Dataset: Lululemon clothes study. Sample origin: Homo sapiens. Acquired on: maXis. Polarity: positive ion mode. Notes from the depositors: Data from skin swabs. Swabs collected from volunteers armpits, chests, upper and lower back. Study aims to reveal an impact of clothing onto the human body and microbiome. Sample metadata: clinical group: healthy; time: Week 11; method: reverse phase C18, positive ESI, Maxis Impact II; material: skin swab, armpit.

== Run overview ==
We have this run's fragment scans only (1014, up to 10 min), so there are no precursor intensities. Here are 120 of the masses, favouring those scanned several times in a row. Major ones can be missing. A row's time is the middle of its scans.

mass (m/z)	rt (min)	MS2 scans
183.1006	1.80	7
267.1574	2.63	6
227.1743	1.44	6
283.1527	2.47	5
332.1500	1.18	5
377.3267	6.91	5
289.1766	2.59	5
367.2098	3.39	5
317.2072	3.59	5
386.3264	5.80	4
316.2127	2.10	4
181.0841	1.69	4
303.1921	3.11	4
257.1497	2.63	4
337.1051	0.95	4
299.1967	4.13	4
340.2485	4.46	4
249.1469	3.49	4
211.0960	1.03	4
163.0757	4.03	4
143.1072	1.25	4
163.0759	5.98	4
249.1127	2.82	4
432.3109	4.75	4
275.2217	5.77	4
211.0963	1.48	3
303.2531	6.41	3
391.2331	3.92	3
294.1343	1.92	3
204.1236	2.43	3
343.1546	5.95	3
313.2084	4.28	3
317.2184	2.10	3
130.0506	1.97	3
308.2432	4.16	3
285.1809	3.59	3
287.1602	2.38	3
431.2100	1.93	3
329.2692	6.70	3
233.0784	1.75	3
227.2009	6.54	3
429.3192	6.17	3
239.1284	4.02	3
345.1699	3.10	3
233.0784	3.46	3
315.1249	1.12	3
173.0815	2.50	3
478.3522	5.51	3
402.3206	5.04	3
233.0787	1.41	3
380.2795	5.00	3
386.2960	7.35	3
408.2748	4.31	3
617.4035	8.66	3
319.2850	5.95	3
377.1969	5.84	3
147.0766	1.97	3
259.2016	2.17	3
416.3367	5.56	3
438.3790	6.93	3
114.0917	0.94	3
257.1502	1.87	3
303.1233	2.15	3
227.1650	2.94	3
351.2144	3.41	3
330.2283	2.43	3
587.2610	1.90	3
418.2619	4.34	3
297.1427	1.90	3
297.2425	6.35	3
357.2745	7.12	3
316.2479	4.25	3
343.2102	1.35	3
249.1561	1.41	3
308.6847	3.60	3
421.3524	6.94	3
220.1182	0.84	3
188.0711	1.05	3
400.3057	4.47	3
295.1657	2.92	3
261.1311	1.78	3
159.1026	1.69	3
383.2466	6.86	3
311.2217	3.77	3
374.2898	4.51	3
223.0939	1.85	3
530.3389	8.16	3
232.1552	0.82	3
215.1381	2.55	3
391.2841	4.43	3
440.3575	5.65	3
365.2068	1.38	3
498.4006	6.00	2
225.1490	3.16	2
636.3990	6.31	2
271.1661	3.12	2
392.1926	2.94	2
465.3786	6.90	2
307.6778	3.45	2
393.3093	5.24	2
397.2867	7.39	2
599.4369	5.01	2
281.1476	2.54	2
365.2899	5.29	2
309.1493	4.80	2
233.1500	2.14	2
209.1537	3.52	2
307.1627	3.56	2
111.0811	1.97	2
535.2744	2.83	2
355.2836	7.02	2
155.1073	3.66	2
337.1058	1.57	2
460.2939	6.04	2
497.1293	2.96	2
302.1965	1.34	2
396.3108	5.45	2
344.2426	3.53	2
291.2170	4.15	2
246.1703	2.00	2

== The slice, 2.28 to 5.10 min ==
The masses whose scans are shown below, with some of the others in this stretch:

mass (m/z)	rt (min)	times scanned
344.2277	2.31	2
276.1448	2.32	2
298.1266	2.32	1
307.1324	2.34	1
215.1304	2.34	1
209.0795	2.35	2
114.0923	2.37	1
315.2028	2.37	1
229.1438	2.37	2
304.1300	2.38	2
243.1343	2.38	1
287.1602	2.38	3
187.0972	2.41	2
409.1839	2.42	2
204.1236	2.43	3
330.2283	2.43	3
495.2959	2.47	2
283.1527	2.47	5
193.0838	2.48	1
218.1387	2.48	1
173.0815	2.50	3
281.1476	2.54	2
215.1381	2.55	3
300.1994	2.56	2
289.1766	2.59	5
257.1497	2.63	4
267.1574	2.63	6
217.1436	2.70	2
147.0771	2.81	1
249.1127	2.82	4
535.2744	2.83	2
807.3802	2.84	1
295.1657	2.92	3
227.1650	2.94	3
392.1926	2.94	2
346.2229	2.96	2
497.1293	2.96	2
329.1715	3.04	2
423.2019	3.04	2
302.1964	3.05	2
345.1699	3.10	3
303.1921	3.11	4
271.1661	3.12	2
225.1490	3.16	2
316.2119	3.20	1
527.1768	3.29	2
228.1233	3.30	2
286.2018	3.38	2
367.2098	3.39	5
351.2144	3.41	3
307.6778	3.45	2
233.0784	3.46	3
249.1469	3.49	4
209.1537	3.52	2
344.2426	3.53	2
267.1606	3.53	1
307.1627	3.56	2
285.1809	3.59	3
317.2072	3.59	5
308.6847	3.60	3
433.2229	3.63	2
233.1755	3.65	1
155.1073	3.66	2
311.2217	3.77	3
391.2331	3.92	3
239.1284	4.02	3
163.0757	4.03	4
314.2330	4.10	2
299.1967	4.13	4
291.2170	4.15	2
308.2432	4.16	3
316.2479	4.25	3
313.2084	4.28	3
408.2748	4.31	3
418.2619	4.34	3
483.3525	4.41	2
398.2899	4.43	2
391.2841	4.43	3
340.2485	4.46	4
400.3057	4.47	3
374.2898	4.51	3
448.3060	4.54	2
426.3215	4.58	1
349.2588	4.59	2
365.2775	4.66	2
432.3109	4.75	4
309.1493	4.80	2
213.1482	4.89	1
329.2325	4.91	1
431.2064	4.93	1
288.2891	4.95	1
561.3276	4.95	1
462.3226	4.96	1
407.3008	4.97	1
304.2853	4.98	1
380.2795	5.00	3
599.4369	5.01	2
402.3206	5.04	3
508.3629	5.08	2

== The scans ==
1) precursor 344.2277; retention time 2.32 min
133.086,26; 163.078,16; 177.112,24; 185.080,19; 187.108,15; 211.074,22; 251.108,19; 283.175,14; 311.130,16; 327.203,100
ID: Likely heptaethylene glycol, OCCOCCOCCOCCOCCOCCOCCO (C14H30O8, [M+NH4]+). (p = 0.90). Likely class: Organooxygen compounds. A better scan would help confirm this.
Peak assignments: m/z 133.086 C6H13O3+ (*CCOCCOCCO); m/z 177.112 C8H17O4+ (*CCOCCOCCOCCO); m/z 185.080 C9H13O4+; m/z 283.175 C12H27O7+ (*OCCOCCOCCOCCOCCOCCO); m/z 327.203 C14H31O8+ (loss of NH3)
Chance of each structure for C14H30O8 [M+NH4]+: heptaethylene glycol, OCCOCCOCCOCCOCCOCCOCCO 90%; other 10%

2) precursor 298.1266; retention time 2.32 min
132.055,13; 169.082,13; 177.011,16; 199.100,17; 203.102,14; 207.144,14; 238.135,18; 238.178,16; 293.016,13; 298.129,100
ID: Composition C12H21NNaO6+; not identified further. Another ion of the same compound would help confirm this.

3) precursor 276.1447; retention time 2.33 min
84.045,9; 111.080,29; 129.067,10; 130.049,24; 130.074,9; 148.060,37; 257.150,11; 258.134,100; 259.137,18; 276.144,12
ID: Ion C12H22NO6+, likely [M+H]+ of C12H21NO6; structure open. (p = 0.94). Likely class: Carboxylic acids and derivatives.
Peak assignments: m/z 84.045 C4H6NO+; m/z 111.080 C7H11O+; m/z 130.049 C5H8NO3+; m/z 148.060 C5H10NO4+; m/z 258.134 C12H20NO5+ (loss of H2O); m/z 276.144 C12H22NO6+ precursor
Chance of each structure for C12H21NO6 [M+H]+: CCCC(O)CCC(=O)NC(CCC(=O)O)C(=O)O (in silico) 8%; 2-(3-hydroxyheptanoylamino)pentanedioic acid, CCCCC(O)CC(=O)NC(CCC(=O)O)C(=O)O (in silico) 8%; other 84%

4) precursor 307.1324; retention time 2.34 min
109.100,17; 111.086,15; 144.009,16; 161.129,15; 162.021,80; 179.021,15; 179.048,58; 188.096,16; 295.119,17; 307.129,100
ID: Best ion formula, uncertain: C12H23N2O5S+. (p = 0.58).
Peak assignments: m/z 109.100 C8H13+; m/z 161.129 C7H17N2O2+; m/z 162.021 C5H8NO3S+; m/z 179.048 C5H11N2O3S+; m/z 307.129 C12H23N2O5S+ precursor
Chance of each structure: CCCCC(O)CC(=O)NC(CS)C(=O)NCC(=O)O as [M+H]+ (in silico) 11%; COC(=O)C1COC(=S)N1C(=O)C(C)C(O)C(C)C as [M+NH4]+ 4%; other 85%

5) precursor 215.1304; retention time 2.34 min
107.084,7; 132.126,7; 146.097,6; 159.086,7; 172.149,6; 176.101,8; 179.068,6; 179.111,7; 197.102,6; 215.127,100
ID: Precursor loses 2 H2O to 179.111.

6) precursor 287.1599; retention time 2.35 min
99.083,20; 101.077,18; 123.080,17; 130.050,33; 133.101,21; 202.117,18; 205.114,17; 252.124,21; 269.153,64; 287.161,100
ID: Composition C13H23N2O5+; not identified further. A better scan would help confirm this.

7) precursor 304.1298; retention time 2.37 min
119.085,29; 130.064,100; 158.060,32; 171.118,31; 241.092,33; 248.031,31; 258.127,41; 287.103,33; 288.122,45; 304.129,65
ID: Composition C15H18N3O4+; not identified further. A better scan would help confirm this.

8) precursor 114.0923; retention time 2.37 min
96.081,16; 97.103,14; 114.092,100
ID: Best ion formula, uncertain: C6H12NO+. A better scan would help confirm this. (p = 0.84).
Peak assignments: m/z 96.081 C6H10N+ (loss of H2O); m/z 114.092 C6H12NO+ precursor

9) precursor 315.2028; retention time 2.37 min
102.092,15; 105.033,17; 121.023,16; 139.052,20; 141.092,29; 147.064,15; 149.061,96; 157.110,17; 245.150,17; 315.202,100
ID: Tentative formulas, best first: C14H27N4O4+, score 0.14.

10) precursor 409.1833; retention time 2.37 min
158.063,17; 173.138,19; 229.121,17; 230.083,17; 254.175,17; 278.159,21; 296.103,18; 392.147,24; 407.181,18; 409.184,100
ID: Best ion formula, uncertain: C19H30NaO8+. Another ion of the same compound would help confirm this.

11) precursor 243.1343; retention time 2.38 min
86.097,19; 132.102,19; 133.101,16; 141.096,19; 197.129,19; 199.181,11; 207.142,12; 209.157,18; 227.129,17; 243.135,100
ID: Composition C11H19N2O4+; not identified further. A better scan would help confirm this.

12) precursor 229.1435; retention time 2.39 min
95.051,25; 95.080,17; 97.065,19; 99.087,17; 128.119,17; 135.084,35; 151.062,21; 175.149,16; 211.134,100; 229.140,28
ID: Composition C12H21O4+; not identified further. A better scan would help confirm this. Some main peaks are unassigned, so the spectrum may be mixed.

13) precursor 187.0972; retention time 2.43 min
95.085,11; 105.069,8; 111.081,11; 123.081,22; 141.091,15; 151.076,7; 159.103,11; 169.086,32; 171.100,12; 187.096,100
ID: Ion C9H15O4+, likely [M+H]+ of C9H14O4; structure open. (p = 0.83).
Peak assignments: m/z 95.085 C7H11+ (loss of C2H4O4); m/z 105.069 C8H9+; m/z 111.081 C7H11O+ (loss of C2H4O3); m/z 123.081 C8H11O+ (loss of CH2O2 + H2O); m/z 141.091 C8H13O2+ (loss of CH2O2); m/z 151.076 C9H11O2+ (loss of 2 H2O); m/z 159.103 C8H15O3+ (loss of CO); m/z 169.086 C9H13O3+ (loss of H2O); m/z 187.096 C9H15O4+ precursor

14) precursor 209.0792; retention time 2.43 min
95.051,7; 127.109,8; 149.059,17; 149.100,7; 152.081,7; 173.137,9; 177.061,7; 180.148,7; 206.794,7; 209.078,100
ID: Elutes with scan 13, and together they fit one molecule, C9H14O4, as [M+H]+ there and [M+Na]+ here. The ion is then C9H14NaO4+.

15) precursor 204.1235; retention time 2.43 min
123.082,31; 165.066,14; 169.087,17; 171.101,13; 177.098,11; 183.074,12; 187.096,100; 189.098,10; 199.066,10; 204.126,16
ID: Elutes with scan 13, and together they fit one molecule, C9H14O4, as [M+H]+ there and [M+NH4]+ here. That would make the ion C9H18NO4+.
Peak assignments: m/z 123.082 C8H11O+; m/z 169.087 C9H13O3+ (loss of H2O + NH3); m/z 187.096 C9H15O4+ (loss of NH3)

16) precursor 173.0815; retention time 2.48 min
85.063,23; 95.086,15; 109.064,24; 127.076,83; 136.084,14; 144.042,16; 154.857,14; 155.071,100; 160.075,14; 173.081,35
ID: Ion C8H13O4+, likely [M+H]+ of C8H12O4; structure open. (p = 0.91).
Peak assignments: m/z 85.063 C5H9O+ (loss of C3H4O3); m/z 95.086 C7H11+ (loss of CH2O4); m/z 109.064 C7H9O+ (loss of CH2O2 + H2O); m/z 127.076 C7H11O2+ (loss of CH2O2); m/z 155.071 C8H11O3+ (loss of H2O); m/z 173.081 C8H13O4+ precursor

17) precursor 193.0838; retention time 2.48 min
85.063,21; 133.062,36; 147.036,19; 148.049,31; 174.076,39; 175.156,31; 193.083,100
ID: Composition C9H14NaO3+; not identified further. Another ion of the same compound would help confirm this.

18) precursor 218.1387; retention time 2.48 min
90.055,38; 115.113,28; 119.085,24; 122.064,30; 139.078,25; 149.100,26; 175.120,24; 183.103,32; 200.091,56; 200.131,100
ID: Best ion formula, uncertain: C10H20NO4+.

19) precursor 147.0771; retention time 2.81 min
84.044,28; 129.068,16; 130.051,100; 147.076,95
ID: Composition C5H11N2O3+; not identified further. May be an in-source fragment. (p = 1.00).
Peak assignments: m/z 84.044 C4H6NO+ (loss of CH5NO2); m/z 129.068 C5H9N2O2+ (loss of H2O); m/z 130.051 C5H8NO3+ (loss of NH3); m/z 147.076 C5H11N2O3+ precursor

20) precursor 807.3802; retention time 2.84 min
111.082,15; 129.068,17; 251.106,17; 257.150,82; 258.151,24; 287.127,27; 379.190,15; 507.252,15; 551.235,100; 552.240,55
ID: By mass alone: 111.082 C7H11O+.

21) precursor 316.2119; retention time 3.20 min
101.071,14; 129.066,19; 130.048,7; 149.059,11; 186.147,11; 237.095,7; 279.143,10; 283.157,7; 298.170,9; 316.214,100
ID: By mass alone: 101.071 C4H9N2O+.

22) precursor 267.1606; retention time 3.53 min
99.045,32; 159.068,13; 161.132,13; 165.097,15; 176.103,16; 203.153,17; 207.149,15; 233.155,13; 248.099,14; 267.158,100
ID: Composition C15H23O4+; not identified further. A better scan would help confirm this.

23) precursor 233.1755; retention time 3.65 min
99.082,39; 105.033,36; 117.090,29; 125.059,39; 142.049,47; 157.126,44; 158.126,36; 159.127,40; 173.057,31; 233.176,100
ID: Composition C12H25O4+; not identified further. A better scan would help confirm this.

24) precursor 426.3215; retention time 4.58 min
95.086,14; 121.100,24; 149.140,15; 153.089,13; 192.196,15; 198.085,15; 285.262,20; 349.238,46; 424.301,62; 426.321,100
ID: Best ion formula, uncertain: C24H44NO5+. A better scan would help confirm this.

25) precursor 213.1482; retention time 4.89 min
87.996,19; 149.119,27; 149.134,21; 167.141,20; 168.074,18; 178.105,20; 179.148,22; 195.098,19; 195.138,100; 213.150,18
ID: Ion C12H21O3+, likely [M+H]+ of C12H20O3; structure open. (p = 0.72).
Peak assignments: m/z 149.119 C7H17O3+ (loss of C5H4); m/z 149.134 C11H17+ (loss of CH2O2 + H2O); m/z 167.141 C11H19O+ (loss of CH2O2); m/z 195.138 C12H19O2+ (loss of H2O); m/z 213.150 C12H21O3+ precursor

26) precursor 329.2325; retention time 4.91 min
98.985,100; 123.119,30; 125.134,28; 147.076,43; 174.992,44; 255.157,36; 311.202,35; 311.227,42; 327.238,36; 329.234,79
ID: By mass alone: 125.134 C9H17+, 123.119 C9H15+.

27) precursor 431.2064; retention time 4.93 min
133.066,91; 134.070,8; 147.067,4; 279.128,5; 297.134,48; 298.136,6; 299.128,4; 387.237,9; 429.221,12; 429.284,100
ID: Ion C24H31O7+, likely [M+H]+ of C24H30O7; structure open. A better scan would help confirm this. (p = 0.91).
Peak assignments: m/z 133.066 C9H9O+; m/z 297.134 C15H21O6+; m/z 299.128 C18H19O4+

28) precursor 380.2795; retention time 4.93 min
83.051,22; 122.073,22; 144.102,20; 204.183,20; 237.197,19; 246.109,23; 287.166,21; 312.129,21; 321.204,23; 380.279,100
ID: Best ion formula, uncertain: C22H38NO4+. A better scan would help confirm this. Some main peaks are unassigned, so the spectrum may be mixed.

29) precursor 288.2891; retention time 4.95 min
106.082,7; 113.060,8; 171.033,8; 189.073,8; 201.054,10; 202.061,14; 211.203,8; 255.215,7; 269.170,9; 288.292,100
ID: Composition C17H38NO2+; not identified further. A better scan would help confirm this.

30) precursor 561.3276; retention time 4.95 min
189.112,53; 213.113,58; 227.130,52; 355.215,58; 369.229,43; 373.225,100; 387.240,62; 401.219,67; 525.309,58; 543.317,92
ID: Best ion formula, uncertain: C28H49O11+.
Peak assignments: m/z 189.112 C9H17O4+; m/z 213.113 C11H17O4+; m/z 227.130 C12H19O4+; m/z 355.215 C19H31O6+; m/z 369.229 C20H33O6+; m/z 373.225 C19H33O7+; m/z 387.240 C20H35O7+; m/z 401.219 C20H33O8+; m/z 525.309 C28H45O9+ (loss of 2 H2O); m/z 543.317 C28H47O10+ (loss of H2O)

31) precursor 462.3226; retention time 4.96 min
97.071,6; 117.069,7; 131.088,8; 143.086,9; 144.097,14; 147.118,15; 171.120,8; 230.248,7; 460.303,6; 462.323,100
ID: Best ion formula, uncertain: C27H44NO5+.

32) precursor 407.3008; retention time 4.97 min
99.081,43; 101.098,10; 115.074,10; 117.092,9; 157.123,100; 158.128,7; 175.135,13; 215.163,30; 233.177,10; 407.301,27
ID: Ion C21H43O7+, likely [M+H]+ of C21H42O7; structure open. (p = 0.89). Likely class: Organooxygen compounds.
Peak assignments: m/z 99.081 C6H11O+; m/z 101.098 C6H13O+; m/z 115.074 C6H11O2+; m/z 117.092 C6H13O2+; m/z 157.123 C9H17O2+; m/z 175.135 C9H19O3+; m/z 215.163 C12H23O3+; m/z 233.177 C12H25O4+; m/z 407.301 C21H43O7+ precursor
Chance of each structure for C21H42O7 [M+H]+: C=CCOCC(C)OCC(C)OCC(C)OCC(C)OCC(C)OCC(C)O 45%; other 55%

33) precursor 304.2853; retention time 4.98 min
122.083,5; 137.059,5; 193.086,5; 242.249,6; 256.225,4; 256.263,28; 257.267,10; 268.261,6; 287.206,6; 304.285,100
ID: Best ion formula, uncertain: C17H38NO3+. A better scan would help confirm this.

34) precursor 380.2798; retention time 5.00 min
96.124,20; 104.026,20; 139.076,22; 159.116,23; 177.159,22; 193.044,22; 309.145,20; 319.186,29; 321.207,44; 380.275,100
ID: Best ion formula, uncertain: C22H38NO4+. Some main peaks are unassigned, so the spectrum may be mixed.

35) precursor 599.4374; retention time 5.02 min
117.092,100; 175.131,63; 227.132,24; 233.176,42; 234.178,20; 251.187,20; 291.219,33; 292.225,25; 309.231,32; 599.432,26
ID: [M+H]+ of C30H62O11; probably PPG (10), CC(O)COC(C)COC(C)COC(C)COC(C)COC(C)COC(C)COC(C)COC(C)COC(C)CO or a near isomer.

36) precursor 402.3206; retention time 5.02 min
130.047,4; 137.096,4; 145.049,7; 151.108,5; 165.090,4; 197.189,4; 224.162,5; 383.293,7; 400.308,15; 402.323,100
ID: Unassigned.

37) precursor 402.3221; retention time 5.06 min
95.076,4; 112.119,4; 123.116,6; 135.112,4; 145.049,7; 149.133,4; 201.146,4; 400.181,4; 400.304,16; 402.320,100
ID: Not annotated.

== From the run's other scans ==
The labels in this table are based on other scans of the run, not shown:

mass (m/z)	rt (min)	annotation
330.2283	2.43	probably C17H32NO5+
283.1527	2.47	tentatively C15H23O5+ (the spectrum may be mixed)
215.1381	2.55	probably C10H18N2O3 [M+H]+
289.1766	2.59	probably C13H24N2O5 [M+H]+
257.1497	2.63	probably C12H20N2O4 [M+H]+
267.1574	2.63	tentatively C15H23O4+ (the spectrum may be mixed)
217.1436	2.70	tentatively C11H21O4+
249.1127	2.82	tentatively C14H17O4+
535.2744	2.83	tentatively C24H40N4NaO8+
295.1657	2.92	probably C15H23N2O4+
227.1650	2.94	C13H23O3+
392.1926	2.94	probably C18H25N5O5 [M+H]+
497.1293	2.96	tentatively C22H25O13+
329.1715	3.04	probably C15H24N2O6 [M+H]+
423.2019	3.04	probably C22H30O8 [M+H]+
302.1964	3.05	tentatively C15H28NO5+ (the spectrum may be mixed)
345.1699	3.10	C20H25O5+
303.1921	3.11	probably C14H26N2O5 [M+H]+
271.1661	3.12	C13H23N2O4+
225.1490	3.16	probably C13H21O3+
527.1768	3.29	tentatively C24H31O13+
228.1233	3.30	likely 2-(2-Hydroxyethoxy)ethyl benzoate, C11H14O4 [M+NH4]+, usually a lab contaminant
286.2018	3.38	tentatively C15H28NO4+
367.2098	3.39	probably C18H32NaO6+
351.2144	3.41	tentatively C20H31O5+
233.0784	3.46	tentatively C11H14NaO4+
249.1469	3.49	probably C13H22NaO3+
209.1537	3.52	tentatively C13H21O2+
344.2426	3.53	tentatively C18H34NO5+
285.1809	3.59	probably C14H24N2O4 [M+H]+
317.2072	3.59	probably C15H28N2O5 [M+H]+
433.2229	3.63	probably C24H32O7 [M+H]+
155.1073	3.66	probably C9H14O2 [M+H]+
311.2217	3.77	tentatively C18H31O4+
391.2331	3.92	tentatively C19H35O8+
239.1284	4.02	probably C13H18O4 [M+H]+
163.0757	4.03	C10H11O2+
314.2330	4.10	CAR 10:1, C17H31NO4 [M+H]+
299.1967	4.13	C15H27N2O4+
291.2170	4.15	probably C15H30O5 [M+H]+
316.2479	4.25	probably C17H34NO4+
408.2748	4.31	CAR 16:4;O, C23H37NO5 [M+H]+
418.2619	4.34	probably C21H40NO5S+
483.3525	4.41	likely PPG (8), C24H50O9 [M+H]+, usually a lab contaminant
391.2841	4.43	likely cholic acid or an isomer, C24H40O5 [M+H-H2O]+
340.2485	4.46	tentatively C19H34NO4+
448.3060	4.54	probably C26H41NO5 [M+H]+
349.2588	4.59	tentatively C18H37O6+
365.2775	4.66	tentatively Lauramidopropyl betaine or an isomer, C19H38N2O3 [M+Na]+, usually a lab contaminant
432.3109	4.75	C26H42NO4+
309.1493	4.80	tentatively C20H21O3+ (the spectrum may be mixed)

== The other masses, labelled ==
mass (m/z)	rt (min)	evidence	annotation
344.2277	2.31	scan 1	likely heptaethylene glycol, C14H30O8 [M+NH4]+, usually a lab contaminant
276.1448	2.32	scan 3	probably C12H21NO6 [M+H]+
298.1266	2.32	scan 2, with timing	probably [M+Na]+ of the molecule that gives 276.1448 (C12H21NO6)
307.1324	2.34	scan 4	tentatively C12H23N2O5S+
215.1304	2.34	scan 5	unknown
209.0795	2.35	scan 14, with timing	probably [M+Na]+ of the molecule that gives 187.0972 (C9H14O4)
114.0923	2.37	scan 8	tentatively C6H12NO+
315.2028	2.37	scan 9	unknown
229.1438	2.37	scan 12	probably C12H21O4+ (the spectrum may be mixed)
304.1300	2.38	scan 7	probably C15H18N3O4+
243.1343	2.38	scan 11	probably C11H19N2O4+
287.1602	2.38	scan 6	probably C13H23N2O5+
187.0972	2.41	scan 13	probably C9H14O4 [M+H]+
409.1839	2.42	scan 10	tentatively C19H30NaO8+
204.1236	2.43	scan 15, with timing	probably [M+NH4]+ of the molecule that gives 187.0972 (C9H14O4)
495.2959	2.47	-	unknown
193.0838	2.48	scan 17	probably C9H14NaO3+
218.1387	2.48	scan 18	tentatively C10H20NO4+
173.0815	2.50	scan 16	probably C8H12O4 [M+H]+
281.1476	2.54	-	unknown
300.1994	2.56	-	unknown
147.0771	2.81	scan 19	C5H11N2O3+
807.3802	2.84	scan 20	unknown
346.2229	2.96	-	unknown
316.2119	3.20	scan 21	unknown
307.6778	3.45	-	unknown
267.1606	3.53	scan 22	probably C15H23O4+
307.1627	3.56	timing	probably [M+Na]+ of the molecule that gives 285.1809 (C14H24N2O4)
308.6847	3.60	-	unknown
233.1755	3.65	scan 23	probably C12H25O4+
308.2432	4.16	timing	probably [M+NH4]+ of the molecule that gives 291.2170 (C15H30O5)
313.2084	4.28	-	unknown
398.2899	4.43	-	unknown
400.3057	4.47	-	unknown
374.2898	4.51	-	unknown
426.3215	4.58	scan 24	tentatively C24H44NO5+
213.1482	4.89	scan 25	probably C12H20O3 [M+H]+
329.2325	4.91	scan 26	unknown
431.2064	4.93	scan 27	probably C24H30O7 [M+H]+
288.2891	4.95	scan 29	probably C17H38NO2+
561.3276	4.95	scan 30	tentatively C28H49O11+
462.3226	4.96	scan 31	tentatively C27H44NO5+
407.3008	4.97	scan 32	probably C21H42O7 [M+H]+
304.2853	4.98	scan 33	tentatively C17H38NO3+
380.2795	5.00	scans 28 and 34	tentatively C22H38NO4+ (the spectrum may be mixed)
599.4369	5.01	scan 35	likely PPG (10) or an isomer, C30H62O11 [M+H]+, usually a lab contaminant
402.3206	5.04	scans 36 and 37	unknown
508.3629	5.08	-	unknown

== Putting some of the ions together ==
- At 2.32 min, 2 masses probably come from one molecule, C12H21NO6: 276.1448 [M+H]+ and 298.1266 [M+Na]+.
- At 2.41 min, 3 masses probably come from one molecule, C9H14O4: 187.0972 [M+H]+, 209.0795 [M+Na]+ and 204.1236 [M+NH4]+.
- At 3.59 min, 2 masses probably come from one molecule, C14H24N2O4: 285.1809 [M+H]+ and 307.1627 [M+Na]+.
- At 4.15 min, 2 masses probably come from one molecule, C15H30O5: 291.2170 [M+H]+ and 308.2432 [M+NH4]+.